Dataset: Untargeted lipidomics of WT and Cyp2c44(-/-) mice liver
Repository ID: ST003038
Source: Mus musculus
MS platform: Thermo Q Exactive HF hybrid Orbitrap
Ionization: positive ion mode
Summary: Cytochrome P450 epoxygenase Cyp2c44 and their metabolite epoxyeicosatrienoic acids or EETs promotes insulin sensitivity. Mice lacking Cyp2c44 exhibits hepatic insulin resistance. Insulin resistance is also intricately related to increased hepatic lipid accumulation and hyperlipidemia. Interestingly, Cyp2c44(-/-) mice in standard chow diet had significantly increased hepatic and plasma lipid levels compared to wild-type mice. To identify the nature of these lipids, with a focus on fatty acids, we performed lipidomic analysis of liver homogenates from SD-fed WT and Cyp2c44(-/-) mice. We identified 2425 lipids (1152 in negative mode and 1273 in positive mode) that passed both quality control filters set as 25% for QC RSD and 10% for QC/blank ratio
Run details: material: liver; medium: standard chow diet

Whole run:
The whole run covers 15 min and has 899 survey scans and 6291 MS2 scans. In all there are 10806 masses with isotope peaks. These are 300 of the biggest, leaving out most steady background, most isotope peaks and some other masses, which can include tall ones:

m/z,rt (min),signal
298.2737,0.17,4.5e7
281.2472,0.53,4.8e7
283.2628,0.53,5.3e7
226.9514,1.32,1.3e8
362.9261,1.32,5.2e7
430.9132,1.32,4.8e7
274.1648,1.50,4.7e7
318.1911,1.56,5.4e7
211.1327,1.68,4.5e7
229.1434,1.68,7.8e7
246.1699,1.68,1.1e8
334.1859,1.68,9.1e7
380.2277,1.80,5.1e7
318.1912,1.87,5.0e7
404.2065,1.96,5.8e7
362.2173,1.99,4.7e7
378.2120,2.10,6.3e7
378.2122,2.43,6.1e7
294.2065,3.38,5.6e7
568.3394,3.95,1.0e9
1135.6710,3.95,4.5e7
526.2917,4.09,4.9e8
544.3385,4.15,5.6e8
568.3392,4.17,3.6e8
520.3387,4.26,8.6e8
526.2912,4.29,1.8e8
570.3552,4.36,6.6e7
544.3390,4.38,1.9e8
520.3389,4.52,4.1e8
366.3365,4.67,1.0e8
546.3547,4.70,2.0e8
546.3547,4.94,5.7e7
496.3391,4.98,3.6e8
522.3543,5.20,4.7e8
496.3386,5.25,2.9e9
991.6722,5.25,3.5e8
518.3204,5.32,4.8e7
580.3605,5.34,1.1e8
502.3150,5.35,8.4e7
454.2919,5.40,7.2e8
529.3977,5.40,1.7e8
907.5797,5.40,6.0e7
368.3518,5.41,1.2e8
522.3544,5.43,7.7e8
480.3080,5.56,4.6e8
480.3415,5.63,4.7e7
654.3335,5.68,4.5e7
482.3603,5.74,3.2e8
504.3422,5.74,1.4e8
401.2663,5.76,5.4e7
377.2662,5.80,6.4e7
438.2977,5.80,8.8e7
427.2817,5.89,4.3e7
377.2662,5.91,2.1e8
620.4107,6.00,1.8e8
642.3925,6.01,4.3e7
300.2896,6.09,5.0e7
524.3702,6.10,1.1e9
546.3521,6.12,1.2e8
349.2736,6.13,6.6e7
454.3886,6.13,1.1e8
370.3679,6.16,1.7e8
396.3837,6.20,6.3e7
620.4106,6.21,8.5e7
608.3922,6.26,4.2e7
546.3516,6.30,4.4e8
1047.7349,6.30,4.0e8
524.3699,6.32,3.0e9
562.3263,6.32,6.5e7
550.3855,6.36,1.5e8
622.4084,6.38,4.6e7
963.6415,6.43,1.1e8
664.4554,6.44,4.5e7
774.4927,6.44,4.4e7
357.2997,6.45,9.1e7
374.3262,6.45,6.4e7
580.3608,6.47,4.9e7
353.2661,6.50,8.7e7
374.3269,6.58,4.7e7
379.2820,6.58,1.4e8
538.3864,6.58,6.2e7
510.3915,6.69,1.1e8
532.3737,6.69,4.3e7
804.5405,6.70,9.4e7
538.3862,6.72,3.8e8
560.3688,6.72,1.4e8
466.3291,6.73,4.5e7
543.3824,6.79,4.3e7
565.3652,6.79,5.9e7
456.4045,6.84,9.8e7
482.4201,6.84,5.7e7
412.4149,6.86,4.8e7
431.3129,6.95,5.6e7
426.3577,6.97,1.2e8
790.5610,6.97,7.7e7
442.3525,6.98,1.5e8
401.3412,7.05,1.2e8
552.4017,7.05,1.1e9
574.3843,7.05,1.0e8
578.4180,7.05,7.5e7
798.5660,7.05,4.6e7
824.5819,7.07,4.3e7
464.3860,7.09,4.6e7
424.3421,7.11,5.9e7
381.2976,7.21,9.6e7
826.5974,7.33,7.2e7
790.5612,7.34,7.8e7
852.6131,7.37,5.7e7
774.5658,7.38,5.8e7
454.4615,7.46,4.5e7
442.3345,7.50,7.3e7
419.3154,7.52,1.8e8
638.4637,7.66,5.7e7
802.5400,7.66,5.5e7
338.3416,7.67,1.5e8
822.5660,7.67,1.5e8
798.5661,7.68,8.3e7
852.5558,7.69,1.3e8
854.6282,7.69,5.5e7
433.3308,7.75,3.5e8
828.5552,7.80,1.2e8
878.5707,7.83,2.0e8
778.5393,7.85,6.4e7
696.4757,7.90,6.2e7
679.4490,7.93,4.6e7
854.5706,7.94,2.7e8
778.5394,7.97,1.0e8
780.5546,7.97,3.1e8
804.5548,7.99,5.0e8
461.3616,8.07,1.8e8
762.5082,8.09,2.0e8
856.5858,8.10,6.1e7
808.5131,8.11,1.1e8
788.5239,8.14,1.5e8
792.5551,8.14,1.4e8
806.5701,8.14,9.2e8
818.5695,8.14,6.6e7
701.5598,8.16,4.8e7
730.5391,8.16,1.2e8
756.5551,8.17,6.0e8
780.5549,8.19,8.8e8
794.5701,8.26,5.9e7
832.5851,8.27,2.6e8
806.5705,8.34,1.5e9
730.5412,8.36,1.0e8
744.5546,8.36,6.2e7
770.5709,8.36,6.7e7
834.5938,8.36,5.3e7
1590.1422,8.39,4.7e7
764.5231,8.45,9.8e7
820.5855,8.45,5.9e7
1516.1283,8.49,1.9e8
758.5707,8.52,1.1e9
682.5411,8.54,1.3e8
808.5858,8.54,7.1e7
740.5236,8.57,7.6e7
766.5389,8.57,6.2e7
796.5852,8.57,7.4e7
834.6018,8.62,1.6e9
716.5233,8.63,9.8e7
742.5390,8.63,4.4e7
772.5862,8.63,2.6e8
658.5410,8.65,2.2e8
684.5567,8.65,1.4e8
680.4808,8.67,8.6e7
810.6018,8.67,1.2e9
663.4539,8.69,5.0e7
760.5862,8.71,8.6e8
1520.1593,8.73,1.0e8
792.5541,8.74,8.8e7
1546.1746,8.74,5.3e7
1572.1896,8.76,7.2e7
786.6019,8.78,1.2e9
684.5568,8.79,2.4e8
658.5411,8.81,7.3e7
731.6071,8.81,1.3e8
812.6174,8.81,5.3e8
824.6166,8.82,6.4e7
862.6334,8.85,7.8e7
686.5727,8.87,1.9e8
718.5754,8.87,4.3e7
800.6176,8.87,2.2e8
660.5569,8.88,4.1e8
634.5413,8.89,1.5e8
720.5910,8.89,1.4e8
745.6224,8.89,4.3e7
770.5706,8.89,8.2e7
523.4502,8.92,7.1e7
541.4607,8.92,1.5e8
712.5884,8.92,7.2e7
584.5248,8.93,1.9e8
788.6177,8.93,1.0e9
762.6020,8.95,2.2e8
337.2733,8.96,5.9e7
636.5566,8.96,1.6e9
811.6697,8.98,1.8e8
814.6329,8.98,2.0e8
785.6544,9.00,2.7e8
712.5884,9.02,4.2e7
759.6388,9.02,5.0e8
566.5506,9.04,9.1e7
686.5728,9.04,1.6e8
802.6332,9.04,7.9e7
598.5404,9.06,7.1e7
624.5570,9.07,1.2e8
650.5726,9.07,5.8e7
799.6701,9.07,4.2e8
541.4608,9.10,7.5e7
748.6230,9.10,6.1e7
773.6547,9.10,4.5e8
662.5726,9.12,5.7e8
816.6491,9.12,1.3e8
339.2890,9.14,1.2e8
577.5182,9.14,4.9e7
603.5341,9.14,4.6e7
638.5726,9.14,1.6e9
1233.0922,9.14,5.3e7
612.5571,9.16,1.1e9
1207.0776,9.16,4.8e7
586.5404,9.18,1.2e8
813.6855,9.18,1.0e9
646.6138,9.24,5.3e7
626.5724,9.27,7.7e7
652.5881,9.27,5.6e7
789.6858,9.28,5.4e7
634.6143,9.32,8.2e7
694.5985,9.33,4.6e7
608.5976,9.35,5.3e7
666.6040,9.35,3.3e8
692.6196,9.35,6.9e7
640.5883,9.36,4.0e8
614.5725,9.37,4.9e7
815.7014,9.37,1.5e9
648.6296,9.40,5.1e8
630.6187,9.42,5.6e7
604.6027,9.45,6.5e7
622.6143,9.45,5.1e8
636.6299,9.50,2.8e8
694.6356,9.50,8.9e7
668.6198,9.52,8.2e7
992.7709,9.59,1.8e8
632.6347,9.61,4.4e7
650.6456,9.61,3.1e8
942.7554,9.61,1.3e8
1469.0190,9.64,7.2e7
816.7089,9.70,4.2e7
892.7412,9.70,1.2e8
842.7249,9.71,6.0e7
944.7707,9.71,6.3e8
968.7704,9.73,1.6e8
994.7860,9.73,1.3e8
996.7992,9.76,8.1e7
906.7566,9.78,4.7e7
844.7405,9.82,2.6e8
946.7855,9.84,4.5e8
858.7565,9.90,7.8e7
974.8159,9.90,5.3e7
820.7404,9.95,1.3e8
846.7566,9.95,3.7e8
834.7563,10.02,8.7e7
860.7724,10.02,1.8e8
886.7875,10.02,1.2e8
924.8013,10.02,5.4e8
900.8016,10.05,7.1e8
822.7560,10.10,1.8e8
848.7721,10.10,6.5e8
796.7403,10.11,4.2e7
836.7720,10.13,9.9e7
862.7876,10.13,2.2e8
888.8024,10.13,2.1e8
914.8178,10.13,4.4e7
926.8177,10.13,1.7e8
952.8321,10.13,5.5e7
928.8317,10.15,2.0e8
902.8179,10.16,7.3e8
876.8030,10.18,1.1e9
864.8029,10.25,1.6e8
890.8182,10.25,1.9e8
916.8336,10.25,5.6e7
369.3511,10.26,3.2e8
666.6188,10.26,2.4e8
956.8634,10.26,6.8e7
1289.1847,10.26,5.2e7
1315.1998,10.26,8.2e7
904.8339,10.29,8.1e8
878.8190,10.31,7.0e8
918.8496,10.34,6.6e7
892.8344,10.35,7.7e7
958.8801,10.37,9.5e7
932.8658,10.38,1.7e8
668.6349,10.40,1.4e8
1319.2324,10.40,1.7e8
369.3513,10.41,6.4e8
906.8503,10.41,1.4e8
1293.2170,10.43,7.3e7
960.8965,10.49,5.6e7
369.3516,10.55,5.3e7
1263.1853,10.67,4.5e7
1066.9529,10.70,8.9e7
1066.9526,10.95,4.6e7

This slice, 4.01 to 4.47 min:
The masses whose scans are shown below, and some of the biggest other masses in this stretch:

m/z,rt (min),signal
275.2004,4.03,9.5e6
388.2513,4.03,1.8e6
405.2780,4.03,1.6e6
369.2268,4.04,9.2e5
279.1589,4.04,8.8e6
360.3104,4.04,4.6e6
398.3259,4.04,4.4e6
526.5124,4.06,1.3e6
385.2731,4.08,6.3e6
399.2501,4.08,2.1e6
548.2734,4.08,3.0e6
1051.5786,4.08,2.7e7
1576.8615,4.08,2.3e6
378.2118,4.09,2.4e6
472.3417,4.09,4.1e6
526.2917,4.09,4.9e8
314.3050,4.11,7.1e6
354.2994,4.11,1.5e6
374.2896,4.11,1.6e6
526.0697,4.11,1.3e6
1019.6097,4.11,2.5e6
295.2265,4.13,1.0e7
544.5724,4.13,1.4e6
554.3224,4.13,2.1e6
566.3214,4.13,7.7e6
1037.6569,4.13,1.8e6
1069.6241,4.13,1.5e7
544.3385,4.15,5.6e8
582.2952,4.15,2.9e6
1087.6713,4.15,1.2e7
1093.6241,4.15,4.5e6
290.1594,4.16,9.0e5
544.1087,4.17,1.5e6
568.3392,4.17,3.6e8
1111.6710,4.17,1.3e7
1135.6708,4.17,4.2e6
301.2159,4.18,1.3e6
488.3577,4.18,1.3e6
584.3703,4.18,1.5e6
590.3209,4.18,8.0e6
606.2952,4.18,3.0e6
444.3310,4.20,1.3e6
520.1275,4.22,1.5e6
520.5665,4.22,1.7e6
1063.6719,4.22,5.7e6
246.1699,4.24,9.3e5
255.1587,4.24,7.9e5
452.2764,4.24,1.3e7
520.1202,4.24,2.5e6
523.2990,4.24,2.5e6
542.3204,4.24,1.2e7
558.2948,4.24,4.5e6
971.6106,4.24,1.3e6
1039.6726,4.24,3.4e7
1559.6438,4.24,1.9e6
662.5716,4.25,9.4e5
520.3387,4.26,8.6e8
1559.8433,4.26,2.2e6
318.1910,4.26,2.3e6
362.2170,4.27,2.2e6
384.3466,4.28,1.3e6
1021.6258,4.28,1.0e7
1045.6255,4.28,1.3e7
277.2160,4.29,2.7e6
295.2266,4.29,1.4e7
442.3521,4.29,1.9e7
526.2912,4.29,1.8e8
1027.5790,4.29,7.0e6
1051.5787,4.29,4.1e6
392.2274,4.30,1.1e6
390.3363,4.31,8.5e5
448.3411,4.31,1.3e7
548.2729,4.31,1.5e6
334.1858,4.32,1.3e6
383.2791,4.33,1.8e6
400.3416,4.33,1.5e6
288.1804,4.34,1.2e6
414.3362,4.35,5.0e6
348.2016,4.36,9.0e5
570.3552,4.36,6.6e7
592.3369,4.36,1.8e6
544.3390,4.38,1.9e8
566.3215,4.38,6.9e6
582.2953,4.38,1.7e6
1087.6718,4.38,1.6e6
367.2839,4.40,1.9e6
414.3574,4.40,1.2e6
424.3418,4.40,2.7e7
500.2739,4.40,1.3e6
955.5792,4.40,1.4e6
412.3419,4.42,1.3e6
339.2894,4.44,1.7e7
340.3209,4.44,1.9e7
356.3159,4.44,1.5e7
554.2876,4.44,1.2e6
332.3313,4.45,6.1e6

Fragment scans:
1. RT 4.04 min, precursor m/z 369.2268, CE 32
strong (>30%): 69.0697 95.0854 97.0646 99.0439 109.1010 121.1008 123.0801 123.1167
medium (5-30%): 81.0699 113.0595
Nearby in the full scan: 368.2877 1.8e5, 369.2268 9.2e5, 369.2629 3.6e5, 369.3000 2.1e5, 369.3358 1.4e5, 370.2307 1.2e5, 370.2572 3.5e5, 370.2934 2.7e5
Ion C20H33O6+, likely [M+H]+ of C20H32O6; structure open. Estimated probability 0.80.
Assigned peaks: 113.0595 C6H9O2+; 109.1010 C8H13+; 99.0439 C5H7O2+; 97.0646 C6H9O+; 95.0854 C7H11+; 81.0699 C6H9+; 69.0697 C5H9+

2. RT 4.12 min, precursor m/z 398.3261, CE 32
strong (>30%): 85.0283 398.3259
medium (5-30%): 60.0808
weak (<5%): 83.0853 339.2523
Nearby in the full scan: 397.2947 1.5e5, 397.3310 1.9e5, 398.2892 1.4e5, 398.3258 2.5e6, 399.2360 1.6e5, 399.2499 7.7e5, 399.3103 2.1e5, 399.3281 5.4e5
Fragments are those of a acylcarnitine. Mass fits CAR 16:1, C23H43NO4, as [M+H]+.
Assigned peaks: 398.3259 C23H44NO4+ precursor; 339.2523 C20H35O4+ (loss of C3H9N); 85.0283 C4H5O2+; 60.0808 C3H10N+

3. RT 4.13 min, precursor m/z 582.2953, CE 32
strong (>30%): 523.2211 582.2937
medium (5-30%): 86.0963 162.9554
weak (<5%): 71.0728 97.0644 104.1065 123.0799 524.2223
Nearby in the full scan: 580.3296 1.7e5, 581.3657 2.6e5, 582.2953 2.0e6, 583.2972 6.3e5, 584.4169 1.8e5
Ion C28H50KNO7P+, likely [M+K]+ of C28H50NO7P; structure open. Estimated probability 0.72.
Assigned peaks: 582.2937 C28H50KNO7P+ precursor; 523.2211 C25H41KO7P+ (loss of C3H9N); 162.9554 C2H5KO4P+; 104.1065 C5H14NO+; 97.0644 C6H9O+; 86.0963 C5H12N+

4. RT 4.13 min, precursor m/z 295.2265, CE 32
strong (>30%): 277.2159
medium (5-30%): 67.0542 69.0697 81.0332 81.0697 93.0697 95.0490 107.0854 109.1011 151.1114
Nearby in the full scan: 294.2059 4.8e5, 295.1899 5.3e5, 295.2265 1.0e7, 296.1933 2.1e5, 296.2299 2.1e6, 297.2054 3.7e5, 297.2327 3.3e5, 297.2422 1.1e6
A weak lead: FA 18:3;O, C18H30O3, [M+H]+. Estimated probability 0.56.
Assigned peaks: 277.2159 C18H29O2+ (loss of H2O); 151.1114 C10H15O+; 109.1011 C8H13+; 107.0854 C8H11+; 95.0490 C6H7O+; 93.0697 C7H9+; 81.0697 C6H9+; 81.0332 C5H5O+; 69.0697 C5H9+; 67.0542 C5H7+

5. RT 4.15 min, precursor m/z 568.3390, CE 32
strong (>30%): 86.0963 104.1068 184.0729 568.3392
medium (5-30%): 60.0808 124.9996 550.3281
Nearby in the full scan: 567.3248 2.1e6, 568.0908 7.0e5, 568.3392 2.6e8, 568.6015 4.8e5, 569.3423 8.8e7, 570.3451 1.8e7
LPC 22:6, C30H50NO7P, [M+H]+; lysophosphatidylcholine by its class-specific fragments.
Assigned peaks: 568.3392 C30H51NO7P+ precursor; 550.3281 C30H49NO6P+ (loss of H2O); 184.0729 C5H15NO4P+; 124.9996 C2H6O4P+; 104.1068 C5H14NO+; 86.0963 C5H12N+; 60.0808 C3H10N+

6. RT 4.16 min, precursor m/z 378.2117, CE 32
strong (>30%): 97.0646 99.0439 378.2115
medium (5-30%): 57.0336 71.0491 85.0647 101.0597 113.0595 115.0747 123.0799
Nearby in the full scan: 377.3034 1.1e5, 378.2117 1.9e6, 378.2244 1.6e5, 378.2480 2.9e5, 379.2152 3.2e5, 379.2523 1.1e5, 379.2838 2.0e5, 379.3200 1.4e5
Ion formula C17H32NO8+; adduct and structure open. A better scan would help confirm this. Estimated probability 0.92.
Assigned peaks: 378.2115 C17H32NO8+ precursor; 115.0747 C6H11O2+; 113.0595 C6H9O2+; 101.0597 C5H9O2+; 99.0439 C5H7O2+; 97.0646 C6H9O+; 85.0647 C5H9O+; 71.0491 C4H7O+; 57.0336 C3H5O+

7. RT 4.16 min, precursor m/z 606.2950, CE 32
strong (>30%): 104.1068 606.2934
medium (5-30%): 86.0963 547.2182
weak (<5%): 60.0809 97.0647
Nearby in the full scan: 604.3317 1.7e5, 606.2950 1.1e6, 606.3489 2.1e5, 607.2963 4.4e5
Comes out with scan 5, and the two masses fit one molecule, C30H50NO7P, as [M+H]+ there and [M+K]+ here. Likely the lipid LPC 22:6 (C30H50NO7P, [M+K]+). This ion alone may not settle the call. Estimated probability 0.78.
Assigned peaks: 606.2934 C30H50KNO7P+ precursor; 547.2182 C27H41KO7P+ (loss of C3H9N); 104.1068 C5H14NO+; 86.0963 C5H12N+

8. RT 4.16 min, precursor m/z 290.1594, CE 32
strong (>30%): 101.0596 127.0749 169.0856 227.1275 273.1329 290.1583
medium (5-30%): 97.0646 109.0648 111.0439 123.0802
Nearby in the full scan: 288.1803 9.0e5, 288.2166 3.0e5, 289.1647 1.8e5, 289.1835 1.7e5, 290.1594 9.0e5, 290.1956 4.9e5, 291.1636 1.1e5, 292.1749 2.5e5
Ion formula C13H24NO6+; adduct and structure open. Estimated probability 0.98.
Assigned peaks: 290.1583 C13H24NO6+ precursor; 273.1329 C13H21O6+ (loss of NH3); 227.1275 C12H19O4+ (loss of CH5NO2); 169.0856 C9H13O3+; 127.0749 C7H11O2+; 111.0439 C6H7O2+; 109.0648 C7H9O+; 101.0596 C5H9O2+; 97.0646 C6H9O+

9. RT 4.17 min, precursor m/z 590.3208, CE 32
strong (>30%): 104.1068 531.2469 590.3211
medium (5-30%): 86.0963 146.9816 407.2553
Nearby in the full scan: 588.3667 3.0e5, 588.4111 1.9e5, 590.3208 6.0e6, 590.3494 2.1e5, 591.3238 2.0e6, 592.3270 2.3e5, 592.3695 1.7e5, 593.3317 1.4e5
Elutes with scan 5, and the two masses fit one molecule, C30H50NO7P, as [M+H]+ there and [M+Na]+ here. A weak lead: LPC 22:6, C30H50NO7P, [M+Na]+. Estimated probability 0.69.
Assigned peaks: 590.3211 C30H50NNaO7P+ precursor; 531.2469 C27H41NaO7P+ (loss of C3H9N); 146.9816 C2H5NaO4P+; 104.1068 C5H14NO+; 86.0963 C5H12N+

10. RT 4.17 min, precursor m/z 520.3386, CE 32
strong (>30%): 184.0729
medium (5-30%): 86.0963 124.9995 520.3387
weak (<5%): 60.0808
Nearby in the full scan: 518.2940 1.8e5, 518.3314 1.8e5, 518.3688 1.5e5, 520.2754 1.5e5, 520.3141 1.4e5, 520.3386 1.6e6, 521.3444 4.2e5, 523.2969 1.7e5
Ion formula C26H51NO7P+; adduct and structure open. Estimated probability 1.00.
Assigned peaks: 520.3387 C26H51NO7P+ precursor; 184.0729 C5H15NO4P+; 124.9995 C2H6O4P+; 86.0963 C5H12N+

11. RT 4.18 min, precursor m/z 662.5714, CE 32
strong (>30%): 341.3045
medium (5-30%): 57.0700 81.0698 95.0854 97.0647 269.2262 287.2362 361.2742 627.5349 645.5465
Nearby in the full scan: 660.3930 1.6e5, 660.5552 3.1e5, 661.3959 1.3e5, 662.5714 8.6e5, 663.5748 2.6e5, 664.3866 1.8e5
Lipid: DG 18:0_20:4 (C41H72O5, [M+NH4]+).
Assigned peaks: 645.5465 C41H73O5+ (loss of NH3); 627.5349 C41H71O4+ (loss of H2O + NH3); 361.2742 C23H37O3+; 341.3045 C21H41O3+; 287.2362 C20H31O+; 269.2262 C20H29+; 97.0647 C6H9O+; 95.0854 C7H11+; 81.0698 C6H9+; 57.0700 C4H9+

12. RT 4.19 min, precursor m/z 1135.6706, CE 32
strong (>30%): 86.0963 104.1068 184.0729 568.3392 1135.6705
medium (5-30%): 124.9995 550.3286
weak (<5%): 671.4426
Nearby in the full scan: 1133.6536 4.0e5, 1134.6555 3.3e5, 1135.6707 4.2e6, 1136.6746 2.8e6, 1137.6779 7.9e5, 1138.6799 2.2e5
Comes out with scan 5, and the two masses fit one molecule, C30H50NO7P, as [M+H]+ there and [2M+H]+ here. The ion is then C60H101N2O14P2+.
Assigned peaks: 1135.6705 C60H101N2O14P2+ precursor; 184.0729 C5H15NO4P+; 124.9995 C2H6O4P+; 104.1068 C5H14NO+; 86.0963 C5H12N+

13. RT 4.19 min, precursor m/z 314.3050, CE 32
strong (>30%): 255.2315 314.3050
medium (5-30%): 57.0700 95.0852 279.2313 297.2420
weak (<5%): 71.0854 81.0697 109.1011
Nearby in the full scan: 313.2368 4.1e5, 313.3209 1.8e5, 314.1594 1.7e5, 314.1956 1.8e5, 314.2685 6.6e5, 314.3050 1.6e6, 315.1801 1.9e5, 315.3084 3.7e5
Tentatively trimethyl(2-tetradecanoyloxyethyl)azanium, CCCCCCCCCCCCCC(=O)OCC[N+](C)(C)C or a related isomer (C19H40NO2, [M]+). Estimated probability 0.51.
Assigned peaks: 314.3050 C19H40NO2+ precursor; 255.2315 C16H31O2+ (loss of C3H9N); 109.1011 C8H13+; 95.0852 C7H11+; 71.0854 C5H11+; 57.0700 C4H9+

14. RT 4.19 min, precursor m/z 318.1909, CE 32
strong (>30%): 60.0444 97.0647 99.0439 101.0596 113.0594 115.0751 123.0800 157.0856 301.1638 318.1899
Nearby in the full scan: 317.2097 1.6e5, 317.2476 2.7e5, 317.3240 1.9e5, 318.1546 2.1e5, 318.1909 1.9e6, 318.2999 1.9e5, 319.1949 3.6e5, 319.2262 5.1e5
Ion formula C15H28NO6+; adduct and structure open. Estimated probability 0.98.
Assigned peaks: 318.1899 C15H28NO6+ precursor; 301.1638 C15H25O6+ (loss of NH3); 157.0856 C8H13O3+; 115.0751 C6H11O2+; 113.0594 C6H9O2+; 101.0596 C5H9O2+; 99.0439 C5H7O2+; 97.0647 C6H9O+

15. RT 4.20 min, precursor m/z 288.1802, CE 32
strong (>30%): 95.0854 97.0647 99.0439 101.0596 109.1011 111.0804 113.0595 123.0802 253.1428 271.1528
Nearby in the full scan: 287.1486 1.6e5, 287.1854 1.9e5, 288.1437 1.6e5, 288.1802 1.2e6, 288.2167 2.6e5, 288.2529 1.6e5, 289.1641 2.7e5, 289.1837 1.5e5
Ion formula probably C14H26NO5+. Estimated probability 0.89.
Assigned peaks: 271.1528 C14H23O5+ (loss of NH3); 253.1428 C14H21O4+ (loss of H2O + NH3); 113.0595 C6H9O2+; 111.0804 C7H11O+; 109.1011 C8H13+; 101.0596 C5H9O2+; 99.0439 C5H7O2+; 97.0647 C6H9O+; 95.0854 C7H11+

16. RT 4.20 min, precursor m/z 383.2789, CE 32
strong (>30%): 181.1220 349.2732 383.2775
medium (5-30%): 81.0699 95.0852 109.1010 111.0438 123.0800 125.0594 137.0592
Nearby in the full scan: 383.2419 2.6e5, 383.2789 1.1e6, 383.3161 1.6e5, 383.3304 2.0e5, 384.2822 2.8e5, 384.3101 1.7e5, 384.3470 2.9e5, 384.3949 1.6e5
Ion C22H39O5+, likely [M+H]+ of C22H38O5; structure open. Estimated probability 0.84.
Assigned peaks: 383.2775 C22H39O5+ precursor; 181.1220 C11H17O2+; 137.0592 C8H9O2+; 125.0594 C7H9O2+; 111.0438 C6H7O2+; 109.1010 C8H13+; 95.0852 C7H11+; 81.0699 C6H9+

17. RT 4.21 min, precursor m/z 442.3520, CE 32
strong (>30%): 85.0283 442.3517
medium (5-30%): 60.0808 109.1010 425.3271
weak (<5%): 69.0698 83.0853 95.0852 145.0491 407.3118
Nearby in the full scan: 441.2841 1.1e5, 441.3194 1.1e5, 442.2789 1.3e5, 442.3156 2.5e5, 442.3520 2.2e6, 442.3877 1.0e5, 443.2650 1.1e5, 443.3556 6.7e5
[M+H]+ of CAR 18:1;O, C25H47NO5 (rule-based lipid annotation). Only the carbons, unsaturation and extra oxygens of the chain are known.
Assigned peaks: 442.3517 C25H48NO5+ precursor; 425.3271 C25H45O5+ (loss of NH3); 145.0491 C6H9O4+; 109.1010 C8H13+; 95.0852 C7H11+; 85.0283 C4H5O2+; 83.0853 C6H11+; 69.0698 C5H9+; 60.0808 C3H10N+

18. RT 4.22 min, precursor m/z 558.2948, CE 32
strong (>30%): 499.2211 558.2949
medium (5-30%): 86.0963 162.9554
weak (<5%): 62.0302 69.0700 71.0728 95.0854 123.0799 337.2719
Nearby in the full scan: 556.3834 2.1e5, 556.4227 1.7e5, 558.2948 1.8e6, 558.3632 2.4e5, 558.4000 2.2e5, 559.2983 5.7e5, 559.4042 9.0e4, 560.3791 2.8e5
Elutes with scan 10, and together they fit one molecule, C26H50NO7P, as [M+H]+ there and [M+K]+ here. The ion is then C26H50KNO7P+.
Assigned peaks: 558.2949 C26H50KNO7P+ precursor; 499.2211 C23H41KO7P+ (loss of C3H9N); 337.2719 C21H37O3+; 162.9554 C2H5KO4P+; 95.0854 C7H11+; 86.0963 C5H12N+; 69.0700 C5H9+

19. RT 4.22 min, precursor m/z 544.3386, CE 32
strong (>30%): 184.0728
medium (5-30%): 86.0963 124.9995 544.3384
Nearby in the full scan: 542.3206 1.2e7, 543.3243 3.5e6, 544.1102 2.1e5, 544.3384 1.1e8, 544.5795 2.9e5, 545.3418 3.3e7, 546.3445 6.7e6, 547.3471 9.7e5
Comes out with scan 3, and the two masses fit one molecule, C28H50NO7P, as [M+K]+ there and [M+H]+ here. A weak lead: LPC 20:4, C28H50NO7P, [M+H]+. Estimated probability 0.53.
Assigned peaks: 544.3384 C28H51NO7P+ precursor; 184.0728 C5H15NO4P+; 124.9995 C2H6O4P+; 86.0963 C5H12N+

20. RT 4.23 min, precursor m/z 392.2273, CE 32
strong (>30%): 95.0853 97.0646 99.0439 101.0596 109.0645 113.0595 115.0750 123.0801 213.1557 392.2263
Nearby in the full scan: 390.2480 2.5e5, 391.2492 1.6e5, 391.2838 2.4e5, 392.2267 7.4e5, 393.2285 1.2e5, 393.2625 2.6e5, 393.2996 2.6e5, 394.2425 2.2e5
Ion C18H34NO8+, likely [M+NH4]+ of C18H30O8; structure open. Estimated probability 0.94.
Assigned peaks: 392.2263 C18H34NO8+ precursor; 115.0750 C6H11O2+; 113.0595 C6H9O2+; 109.0645 C7H9O+; 101.0596 C5H9O2+; 99.0439 C5H7O2+; 97.0646 C6H9O+; 95.0853 C7H11+

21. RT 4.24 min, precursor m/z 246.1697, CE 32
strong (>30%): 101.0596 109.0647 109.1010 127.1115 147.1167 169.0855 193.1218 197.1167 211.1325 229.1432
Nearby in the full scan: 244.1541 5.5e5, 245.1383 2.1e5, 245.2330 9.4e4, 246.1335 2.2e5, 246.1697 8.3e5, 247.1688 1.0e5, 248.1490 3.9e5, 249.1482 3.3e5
Ion formula C12H24NO4+; adduct and structure open. Estimated probability 1.00.
Assigned peaks: 229.1432 C12H21O4+ (loss of NH3); 211.1325 C12H19O3+ (loss of H2O + NH3); 197.1167 C11H17O3+; 193.1218 C12H17O2+ (loss of 2 H2O + NH3); 169.0855 C9H13O3+; 147.1167 C11H15+; 127.1115 C8H15O+; 109.1010 C8H13+; 109.0647 C7H9O+; 101.0596 C5H9O2+

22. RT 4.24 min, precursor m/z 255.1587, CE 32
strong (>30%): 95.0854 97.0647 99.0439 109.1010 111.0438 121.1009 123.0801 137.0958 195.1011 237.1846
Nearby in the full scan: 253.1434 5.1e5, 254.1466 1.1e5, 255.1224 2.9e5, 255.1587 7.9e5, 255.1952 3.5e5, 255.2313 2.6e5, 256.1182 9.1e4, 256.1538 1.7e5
Ion C14H23O4+, likely [M+H]+ of C14H22O4; structure open. Estimated probability 0.77. The spectrum may be mixed.
Assigned peaks: 195.1011 C11H15O3+ (loss of C3H8O); 137.0958 C9H13O+; 111.0438 C6H7O2+; 109.1010 C8H13+; 99.0439 C5H7O2+; 97.0647 C6H9O+; 95.0854 C7H11+

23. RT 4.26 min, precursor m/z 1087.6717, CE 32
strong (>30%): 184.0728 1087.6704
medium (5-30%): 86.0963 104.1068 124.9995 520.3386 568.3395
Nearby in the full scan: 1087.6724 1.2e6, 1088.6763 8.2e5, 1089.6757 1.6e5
Appears at about the same time as scan 19, and together they fit one molecule, C28H50NO7P, as [M+H]+ there and [2M+H]+ here. The ion is then C56H101N2O14P2+.
Assigned peaks: 1087.6704 C56H101N2O14P2+ precursor; 184.0728 C5H15NO4P+; 124.9995 C2H6O4P+; 104.1068 C5H14NO+; 86.0963 C5H12N+

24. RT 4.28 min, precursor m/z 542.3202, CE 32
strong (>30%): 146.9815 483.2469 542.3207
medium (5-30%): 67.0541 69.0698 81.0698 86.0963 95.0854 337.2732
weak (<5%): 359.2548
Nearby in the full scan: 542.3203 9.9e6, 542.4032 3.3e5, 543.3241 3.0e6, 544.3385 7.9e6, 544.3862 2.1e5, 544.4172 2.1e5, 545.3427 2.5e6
Comes out with scan 18, and together they fit one molecule, C26H50NO7P, as [M+K]+ there and [M+Na]+ here. Likely the lipid LPC 18:2 (C26H50NO7P, [M+Na]+). Estimated probability 0.85.
Assigned peaks: 542.3207 C26H50NNaO7P+ precursor; 483.2469 C23H41NaO7P+ (loss of C3H9N); 359.2548 C21H36NaO3+; 337.2732 C21H37O3+; 146.9815 C2H5NaO4P+; 95.0854 C7H11+; 86.0963 C5H12N+; 81.0698 C6H9+; 69.0698 C5H9+; 67.0541 C5H7+

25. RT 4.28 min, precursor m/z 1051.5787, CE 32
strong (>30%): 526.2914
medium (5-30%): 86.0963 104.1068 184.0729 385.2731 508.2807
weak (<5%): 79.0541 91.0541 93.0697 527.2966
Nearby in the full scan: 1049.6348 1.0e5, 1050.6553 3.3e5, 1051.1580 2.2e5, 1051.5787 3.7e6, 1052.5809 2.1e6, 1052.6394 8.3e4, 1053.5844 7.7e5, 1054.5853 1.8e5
Ion formula probably C54H89N2O14P2+.

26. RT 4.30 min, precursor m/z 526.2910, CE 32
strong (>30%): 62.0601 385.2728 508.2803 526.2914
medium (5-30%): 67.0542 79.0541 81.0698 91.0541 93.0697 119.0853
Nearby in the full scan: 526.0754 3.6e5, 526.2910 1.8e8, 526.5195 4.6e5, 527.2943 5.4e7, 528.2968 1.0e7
Lipid: LPE 22:6 (C27H44NO7P, [M+H]+). The chain is known only by its carbons and double bonds.
Assigned peaks: 526.2914 C27H45NO7P+ precursor; 508.2803 C27H43NO6P+ (loss of H2O); 385.2728 C25H37O3+; 119.0853 C9H11+; 93.0697 C7H9+; 91.0541 C7H7+; 81.0698 C6H9+; 79.0541 C6H7+; 67.0542 C5H7+; 62.0601 C2H8NO+

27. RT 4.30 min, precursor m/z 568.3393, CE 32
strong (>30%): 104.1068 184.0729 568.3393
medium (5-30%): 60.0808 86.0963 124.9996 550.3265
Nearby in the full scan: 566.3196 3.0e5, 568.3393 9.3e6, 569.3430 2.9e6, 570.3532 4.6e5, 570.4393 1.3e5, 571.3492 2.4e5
Level 3: LPC 22:6 | C30H50NO7P | [M+H]+.
Assigned peaks: 568.3393 C30H51NO7P+ precursor; 550.3265 C30H49NO6P+ (loss of H2O); 184.0729 C5H15NO4P+; 124.9996 C2H6O4P+; 104.1068 C5H14NO+; 86.0963 C5H12N+; 60.0808 C3H10N+

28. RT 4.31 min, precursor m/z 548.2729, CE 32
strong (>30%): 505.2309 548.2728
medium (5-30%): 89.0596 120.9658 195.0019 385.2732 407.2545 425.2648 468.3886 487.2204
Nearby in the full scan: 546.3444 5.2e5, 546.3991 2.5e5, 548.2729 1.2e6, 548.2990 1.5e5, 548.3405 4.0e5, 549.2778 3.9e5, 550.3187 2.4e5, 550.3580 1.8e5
Elutes with scan 26, and together they fit one molecule, C27H44NO7P, as [M+H]+ there and [M+Na]+ here. That would make the ion C27H44NNaO7P+.
Assigned peaks: 548.2728 C27H44NNaO7P+ precursor; 505.2309 C25H39NaO7P+ (loss of C2H5N); 487.2204 C25H37NaO6P+ (loss of C2H7NO); 407.2545 C25H36NaO3+; 195.0019 C3H9NaO6P+

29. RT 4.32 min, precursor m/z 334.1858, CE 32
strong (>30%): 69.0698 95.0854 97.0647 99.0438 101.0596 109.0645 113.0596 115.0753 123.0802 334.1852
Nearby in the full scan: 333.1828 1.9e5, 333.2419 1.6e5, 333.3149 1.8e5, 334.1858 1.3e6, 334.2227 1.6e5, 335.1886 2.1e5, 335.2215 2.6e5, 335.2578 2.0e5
Ion formula C15H28NO7+; adduct and structure open. Estimated probability 0.98.
Assigned peaks: 334.1852 C15H28NO7+ precursor; 115.0753 C6H11O2+; 113.0596 C6H9O2+; 109.0645 C7H9O+; 101.0596 C5H9O2+; 99.0438 C5H7O2+; 97.0647 C6H9O+; 95.0854 C7H11+; 69.0698 C5H9+

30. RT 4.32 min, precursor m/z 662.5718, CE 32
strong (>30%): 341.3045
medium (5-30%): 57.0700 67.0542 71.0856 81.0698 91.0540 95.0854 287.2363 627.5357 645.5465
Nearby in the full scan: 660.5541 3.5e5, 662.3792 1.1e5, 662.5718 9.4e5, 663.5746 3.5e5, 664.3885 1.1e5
Lipid: DG 18:0_20:4 (C41H72O5, [M+NH4]+).
Assigned peaks: 645.5465 C41H73O5+ (loss of NH3); 627.5357 C41H71O4+ (loss of H2O + NH3); 341.3045 C21H41O3+; 287.2363 C20H31O+; 95.0854 C7H11+; 91.0540 C7H7+; 81.0698 C6H9+; 71.0856 C5H11+; 67.0542 C5H7+; 57.0700 C4H9+

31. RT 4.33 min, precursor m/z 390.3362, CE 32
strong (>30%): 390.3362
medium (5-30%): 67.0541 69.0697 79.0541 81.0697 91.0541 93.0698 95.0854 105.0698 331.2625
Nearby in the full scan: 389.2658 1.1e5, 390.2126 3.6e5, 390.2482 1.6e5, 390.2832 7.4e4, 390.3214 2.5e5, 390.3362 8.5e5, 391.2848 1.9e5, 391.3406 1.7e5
Ion C25H44NO2+, likely [M]+ of C25H44NO2; structure open. Estimated probability 0.77.
Assigned peaks: 390.3362 C25H44NO2+ precursor; 331.2625 C22H35O2+ (loss of C3H9N); 105.0698 C8H9+; 95.0854 C7H11+; 93.0698 C7H9+; 91.0541 C7H7+; 81.0697 C6H9+; 79.0541 C6H7+; 69.0697 C5H9+; 67.0541 C5H7+

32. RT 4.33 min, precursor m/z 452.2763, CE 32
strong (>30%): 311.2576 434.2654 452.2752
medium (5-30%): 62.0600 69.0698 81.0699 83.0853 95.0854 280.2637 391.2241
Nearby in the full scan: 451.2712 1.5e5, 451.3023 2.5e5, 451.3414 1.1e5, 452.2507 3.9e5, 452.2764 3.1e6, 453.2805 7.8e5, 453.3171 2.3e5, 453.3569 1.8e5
Fragments are those of a lysophosphatidylethanolamine. Mass fits LPE 16:1, C21H42NO7P, as [M+H]+.
Assigned peaks: 452.2752 C21H43NO7P+ precursor; 434.2654 C21H41NO6P+ (loss of H2O); 391.2241 C19H36O6P+ (loss of C2H7NO); 311.2576 C19H35O3+; 280.2637 C18H34NO+; 95.0854 C7H11+; 83.0853 C6H11+; 81.0699 C6H9+; 69.0698 C5H9+; 62.0600 C2H8NO+

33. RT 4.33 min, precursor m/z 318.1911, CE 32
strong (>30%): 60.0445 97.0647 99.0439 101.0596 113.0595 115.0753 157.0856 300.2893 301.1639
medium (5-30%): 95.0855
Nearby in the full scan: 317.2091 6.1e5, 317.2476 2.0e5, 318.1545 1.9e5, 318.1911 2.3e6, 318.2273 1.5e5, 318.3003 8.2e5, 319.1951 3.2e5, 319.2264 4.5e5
Ion formula C15H28NO6+; adduct and structure open. Estimated probability 0.96.
Assigned peaks: 301.1639 C15H25O6+ (loss of NH3); 157.0856 C8H13O3+; 115.0753 C6H11O2+; 113.0595 C6H9O2+; 101.0596 C5H9O2+; 99.0439 C5H7O2+; 97.0647 C6H9O+; 95.0855 C7H11+

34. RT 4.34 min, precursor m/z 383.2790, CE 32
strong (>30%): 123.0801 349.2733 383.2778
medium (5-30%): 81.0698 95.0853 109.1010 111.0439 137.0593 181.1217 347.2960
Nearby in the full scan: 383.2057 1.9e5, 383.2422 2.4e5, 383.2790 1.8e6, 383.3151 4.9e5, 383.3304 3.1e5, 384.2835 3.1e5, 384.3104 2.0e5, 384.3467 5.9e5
Ion C22H39O5+, likely [M+H]+ of C22H38O5; structure open. Estimated probability 0.83.
Assigned peaks: 383.2778 C22H39O5+ precursor; 181.1217 C11H17O2+; 137.0593 C8H9O2+; 111.0439 C6H7O2+; 109.1010 C8H13+; 95.0853 C7H11+; 81.0698 C6H9+

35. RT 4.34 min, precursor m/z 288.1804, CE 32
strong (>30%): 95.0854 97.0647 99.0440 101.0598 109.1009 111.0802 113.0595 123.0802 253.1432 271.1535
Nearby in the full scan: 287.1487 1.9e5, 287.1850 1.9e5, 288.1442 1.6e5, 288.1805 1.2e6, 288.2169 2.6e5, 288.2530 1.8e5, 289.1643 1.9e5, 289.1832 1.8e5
Ion formula probably C14H26NO5+. Estimated probability 0.89.
Assigned peaks: 271.1535 C14H23O5+ (loss of NH3); 253.1432 C14H21O4+ (loss of H2O + NH3); 113.0595 C6H9O2+; 111.0802 C7H11O+; 109.1009 C8H13+; 101.0598 C5H9O2+; 99.0440 C5H7O2+; 97.0647 C6H9O+; 95.0854 C7H11+

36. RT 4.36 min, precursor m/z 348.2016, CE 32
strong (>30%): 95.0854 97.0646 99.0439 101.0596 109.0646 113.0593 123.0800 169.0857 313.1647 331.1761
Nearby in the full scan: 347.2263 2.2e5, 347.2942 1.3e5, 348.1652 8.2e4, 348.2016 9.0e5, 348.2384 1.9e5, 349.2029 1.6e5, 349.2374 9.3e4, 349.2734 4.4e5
Ion C16H30NO7+, likely [M+NH4]+ of C16H26O7; structure open. Estimated probability 0.94.
Assigned peaks: 331.1761 C16H27O7+ (loss of NH3); 313.1647 C16H25O6+ (loss of H2O + NH3); 169.0857 C9H13O3+; 113.0593 C6H9O2+; 109.0646 C7H9O+; 101.0596 C5H9O2+; 99.0439 C5H7O2+; 97.0646 C6H9O+; 95.0854 C7H11+

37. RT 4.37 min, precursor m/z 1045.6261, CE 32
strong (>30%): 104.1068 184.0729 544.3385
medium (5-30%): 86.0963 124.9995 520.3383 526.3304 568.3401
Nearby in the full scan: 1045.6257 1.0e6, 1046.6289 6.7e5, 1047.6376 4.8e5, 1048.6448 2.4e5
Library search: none. No formula scored well. Small ions: 104.1068 C5H14NO+, 86.0963 C5H12N+.

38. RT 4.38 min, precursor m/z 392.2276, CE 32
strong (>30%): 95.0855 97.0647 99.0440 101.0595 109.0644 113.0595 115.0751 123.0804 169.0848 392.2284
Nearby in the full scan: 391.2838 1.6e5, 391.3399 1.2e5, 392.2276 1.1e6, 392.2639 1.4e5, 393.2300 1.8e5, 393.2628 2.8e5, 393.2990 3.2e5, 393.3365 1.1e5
Ion C18H34NO8+, likely [M+NH4]+ of C18H30O8; structure open. Estimated probability 0.95.
Assigned peaks: 392.2284 C18H34NO8+ precursor; 169.0848 C9H13O3+; 115.0751 C6H11O2+; 113.0595 C6H9O2+; 109.0644 C7H9O+; 101.0595 C5H9O2+; 99.0440 C5H7O2+; 97.0647 C6H9O+; 95.0855 C7H11+

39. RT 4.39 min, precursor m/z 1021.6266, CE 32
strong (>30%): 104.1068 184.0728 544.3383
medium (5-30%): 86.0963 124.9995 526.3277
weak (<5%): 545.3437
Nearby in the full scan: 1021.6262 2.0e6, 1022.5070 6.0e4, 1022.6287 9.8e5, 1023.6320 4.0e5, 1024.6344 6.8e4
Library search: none. No formula scored well. Small ions: 104.1068 C5H14NO+, 86.0963 C5H12N+.

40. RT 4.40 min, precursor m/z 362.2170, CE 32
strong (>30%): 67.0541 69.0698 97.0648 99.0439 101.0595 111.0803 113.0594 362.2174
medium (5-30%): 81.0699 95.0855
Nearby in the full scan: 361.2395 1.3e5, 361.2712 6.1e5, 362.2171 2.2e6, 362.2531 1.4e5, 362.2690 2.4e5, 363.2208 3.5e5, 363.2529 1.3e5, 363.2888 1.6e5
Ion C17H32NO7+, likely [M+NH4]+ of C17H28O7; structure open. A better scan would help confirm this. Estimated probability 0.78.
Assigned peaks: 362.2174 C17H32NO7+ precursor; 113.0594 C6H9O2+; 111.0803 C7H11O+; 101.0595 C5H9O2+; 99.0439 C5H7O2+; 97.0648 C6H9O+; 95.0855 C7H11+; 81.0699 C6H9+; 69.0698 C5H9+; 67.0541 C5H7+

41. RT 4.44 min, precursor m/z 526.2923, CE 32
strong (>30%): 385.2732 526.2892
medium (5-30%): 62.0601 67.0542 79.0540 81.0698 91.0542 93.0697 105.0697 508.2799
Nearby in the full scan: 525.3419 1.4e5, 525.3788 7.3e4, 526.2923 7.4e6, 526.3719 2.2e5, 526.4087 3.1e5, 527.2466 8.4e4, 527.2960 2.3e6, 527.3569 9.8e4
Lipid: LPE 22:6 (C27H44NO7P, [M+H]+).
Assigned peaks: 526.2892 C27H45NO7P+ precursor; 508.2799 C27H43NO6P+ (loss of H2O); 385.2732 C25H37O3+; 105.0697 C8H9+; 93.0697 C7H9+; 91.0542 C7H7+; 81.0698 C6H9+; 79.0540 C6H7+; 67.0542 C5H7+; 62.0601 C2H8NO+

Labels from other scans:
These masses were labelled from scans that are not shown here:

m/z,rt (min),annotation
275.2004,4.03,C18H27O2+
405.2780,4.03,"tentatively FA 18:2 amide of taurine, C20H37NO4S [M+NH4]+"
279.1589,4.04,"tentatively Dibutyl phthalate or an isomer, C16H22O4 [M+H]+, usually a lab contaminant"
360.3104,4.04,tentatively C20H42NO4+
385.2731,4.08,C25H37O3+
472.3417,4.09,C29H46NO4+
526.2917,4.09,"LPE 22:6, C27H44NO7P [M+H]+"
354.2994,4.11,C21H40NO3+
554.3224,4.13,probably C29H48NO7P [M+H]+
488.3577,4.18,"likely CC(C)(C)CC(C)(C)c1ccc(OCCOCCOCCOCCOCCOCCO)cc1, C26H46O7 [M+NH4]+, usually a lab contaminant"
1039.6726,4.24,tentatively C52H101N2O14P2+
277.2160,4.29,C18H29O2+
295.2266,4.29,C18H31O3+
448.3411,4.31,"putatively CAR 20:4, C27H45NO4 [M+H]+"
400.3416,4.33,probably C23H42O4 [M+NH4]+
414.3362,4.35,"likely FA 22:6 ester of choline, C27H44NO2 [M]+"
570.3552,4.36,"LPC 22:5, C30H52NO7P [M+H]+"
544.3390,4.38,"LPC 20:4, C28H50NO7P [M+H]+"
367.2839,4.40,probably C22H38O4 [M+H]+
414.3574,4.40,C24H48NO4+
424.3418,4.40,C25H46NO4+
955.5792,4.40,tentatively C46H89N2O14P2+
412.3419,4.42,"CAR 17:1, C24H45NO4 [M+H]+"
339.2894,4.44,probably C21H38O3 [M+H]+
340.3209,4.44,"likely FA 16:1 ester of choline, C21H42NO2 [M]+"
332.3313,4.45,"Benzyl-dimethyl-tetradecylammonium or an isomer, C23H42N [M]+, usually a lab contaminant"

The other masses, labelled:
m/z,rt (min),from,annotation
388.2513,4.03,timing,probably [M+H]+ of the molecule that gives 405.2780 (tentatively FA 18:2 amide of taurine)
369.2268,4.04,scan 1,probably C20H32O6 [M+H]+
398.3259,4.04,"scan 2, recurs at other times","CAR 16:1, C23H43NO4 [M+H]+ (perhaps background, or a peak's tail)"
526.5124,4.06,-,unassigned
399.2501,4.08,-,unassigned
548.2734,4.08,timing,probably [M+Na]+ of the molecule that gives 526.2917 (LPE 22:6)
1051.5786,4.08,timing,probably [2M+H]+ of the molecule that gives 526.2917 (LPE 22:6)
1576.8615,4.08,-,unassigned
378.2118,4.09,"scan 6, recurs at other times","probably C17H32NO8+ (perhaps background, or a peak's tail)"
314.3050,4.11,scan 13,"tentatively trimethyl(2-tetradecanoyloxyethyl)azanium or an isomer, C19H40NO2 [M]+"
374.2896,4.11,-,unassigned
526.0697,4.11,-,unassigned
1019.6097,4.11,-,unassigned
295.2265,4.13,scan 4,"tentatively FA 18:3;O, C18H30O3 [M+H]+"
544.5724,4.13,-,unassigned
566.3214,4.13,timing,probably [M+Na]+ of the molecule that gives 544.3385 (tentatively LPC 20:4)
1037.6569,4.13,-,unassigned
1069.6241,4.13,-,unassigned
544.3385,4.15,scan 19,"tentatively LPC 20:4, C28H50NO7P [M+H]+"
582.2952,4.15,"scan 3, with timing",probably [M+K]+ of the molecule that gives 544.3385 (tentatively LPC 20:4)
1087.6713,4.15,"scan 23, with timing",probably [2M+H]+ of the molecule that gives 544.3385 (tentatively LPC 20:4)
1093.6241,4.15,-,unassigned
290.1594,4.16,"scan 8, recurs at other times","C13H24NO6+ (perhaps background, or a peak's tail)"
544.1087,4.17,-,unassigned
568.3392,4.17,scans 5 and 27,"LPC 22:6, C30H50NO7P [M+H]+"
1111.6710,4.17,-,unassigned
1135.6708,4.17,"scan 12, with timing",probably [2M+H]+ of the molecule that gives 568.3392 (LPC 22:6)
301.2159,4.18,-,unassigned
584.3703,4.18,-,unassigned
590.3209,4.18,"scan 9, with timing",probably [M+Na]+ of the molecule that gives 568.3392 (LPC 22:6)
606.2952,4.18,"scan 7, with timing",probably [M+K]+ of the molecule that gives 568.3392 (LPC 22:6)
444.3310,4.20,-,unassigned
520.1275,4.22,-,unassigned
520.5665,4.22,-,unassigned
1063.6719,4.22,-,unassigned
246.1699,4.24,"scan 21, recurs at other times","C12H24NO4+ (perhaps background, or a peak's tail)"
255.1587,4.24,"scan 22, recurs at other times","probably C14H22O4 [M+H]+ (the spectrum may be mixed) (perhaps background, or a peak's tail)"
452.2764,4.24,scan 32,"LPE 16:1, C21H42NO7P [M+H]+"
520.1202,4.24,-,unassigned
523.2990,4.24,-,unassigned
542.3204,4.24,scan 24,"likely LPC 18:2, C26H50NO7P [M+Na]+"
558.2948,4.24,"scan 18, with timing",probably [M+K]+ of the molecule that gives 542.3204 (likely LPC 18:2)
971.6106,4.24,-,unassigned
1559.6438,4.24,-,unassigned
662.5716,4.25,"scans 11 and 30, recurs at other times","DG 18:0_20:4, C41H72O5 [M+NH4]+ (perhaps background, or a peak's tail)"
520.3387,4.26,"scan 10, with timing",probably [M+H]+ of the molecule that gives 542.3204 (likely LPC 18:2)
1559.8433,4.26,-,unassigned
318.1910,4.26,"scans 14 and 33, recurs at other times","C15H28NO6+ (perhaps background, or a peak's tail)"
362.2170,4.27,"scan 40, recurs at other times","probably C17H28O7 [M+NH4]+ (perhaps background, or a peak's tail)"
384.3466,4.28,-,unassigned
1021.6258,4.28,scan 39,unassigned
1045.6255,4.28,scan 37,unassigned
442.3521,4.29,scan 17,"CAR 18:1;O, C25H47NO5 [M+H]+"
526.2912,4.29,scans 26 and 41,"LPE 22:6, C27H44NO7P [M+H]+"
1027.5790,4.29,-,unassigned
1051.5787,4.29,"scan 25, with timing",probably [2M+H]+ of the molecule that gives 526.2912 (LPE 22:6)
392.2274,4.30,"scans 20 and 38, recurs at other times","probably C18H30O8 [M+NH4]+ (perhaps background, or a peak's tail)"
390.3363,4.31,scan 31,probably C25H44NO2 [M]+
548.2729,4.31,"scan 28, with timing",probably [M+Na]+ of the molecule that gives 526.2912 (LPE 22:6)
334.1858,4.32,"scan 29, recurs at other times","C15H28NO7+ (perhaps background, or a peak's tail)"
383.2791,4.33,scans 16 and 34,probably C22H38O5 [M+H]+
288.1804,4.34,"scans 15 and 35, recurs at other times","tentatively C14H26NO5+ (perhaps background, or a peak's tail)"
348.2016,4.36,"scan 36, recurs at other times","probably C16H26O7 [M+NH4]+ (perhaps background, or a peak's tail)"
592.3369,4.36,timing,probably [M+Na]+ of the molecule that gives 570.3552 (LPC 22:5)
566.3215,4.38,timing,probably [M+Na]+ of the molecule that gives 544.3390 (LPC 20:4)
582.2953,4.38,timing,probably [M+K]+ of the molecule that gives 544.3390 (LPC 20:4)
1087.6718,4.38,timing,probably [2M+H]+ of the molecule that gives 544.3390 (LPC 20:4)
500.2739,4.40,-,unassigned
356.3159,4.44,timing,probably [M+NH4]+ of the molecule that gives 339.2894 (C21H38O3)
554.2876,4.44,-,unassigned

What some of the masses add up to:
- At 4.03 min, 2 masses probably come from one molecule, tentatively FA 18:2 amide of taurine (C20H37NO4S): 405.2780 [M+NH4]+ and 388.2513 [M+H]+.
- At 4.09 min, 3 masses probably come from one molecule, LPE 22:6 (C27H44NO7P): 526.2917 [M+H]+, 548.2734 [M+Na]+ and 1051.5786 [2M+H]+.
- At 4.15 min, 4 masses probably come from one molecule, tentatively LPC 20:4 (C28H50NO7P): 544.3385 [M+H]+, 566.3214 [M+Na]+, 582.2952 [M+K]+ and 1087.6713 [2M+H]+.
- At 4.17 min, 4 masses probably come from one molecule, LPC 22:6 (C30H50NO7P): 568.3392 [M+H]+, 590.3209 [M+Na]+, 606.2952 [M+K]+ and 1135.6708 [2M+H]+.
- At 4.24 min, 3 masses probably come from one molecule, likely LPC 18:2 (C26H50NO7P): 542.3204 [M+Na]+, 520.3387 [M+H]+ and 558.2948 [M+K]+.
- At 4.29 min, 3 masses probably come from one molecule, LPE 22:6 (C27H44NO7P): 526.2912 [M+H]+, 548.2729 [M+Na]+ and 1051.5787 [2M+H]+.
- At 4.36 min, 2 masses probably come from one molecule, LPC 22:5 (C30H52NO7P): 570.3552 [M+H]+ and 592.3369 [M+Na]+.
- At 4.38 min, 4 masses probably come from one molecule, LPC 20:4 (C28H50NO7P): 544.3390 [M+H]+, 566.3215 [M+Na]+, 582.2953 [M+K]+ and 1087.6718 [2M+H]+.
- At 4.44 min, 2 masses probably come from one molecule, C21H38O3: 339.2894 [M+H]+ and 356.3159 [M+NH4]+.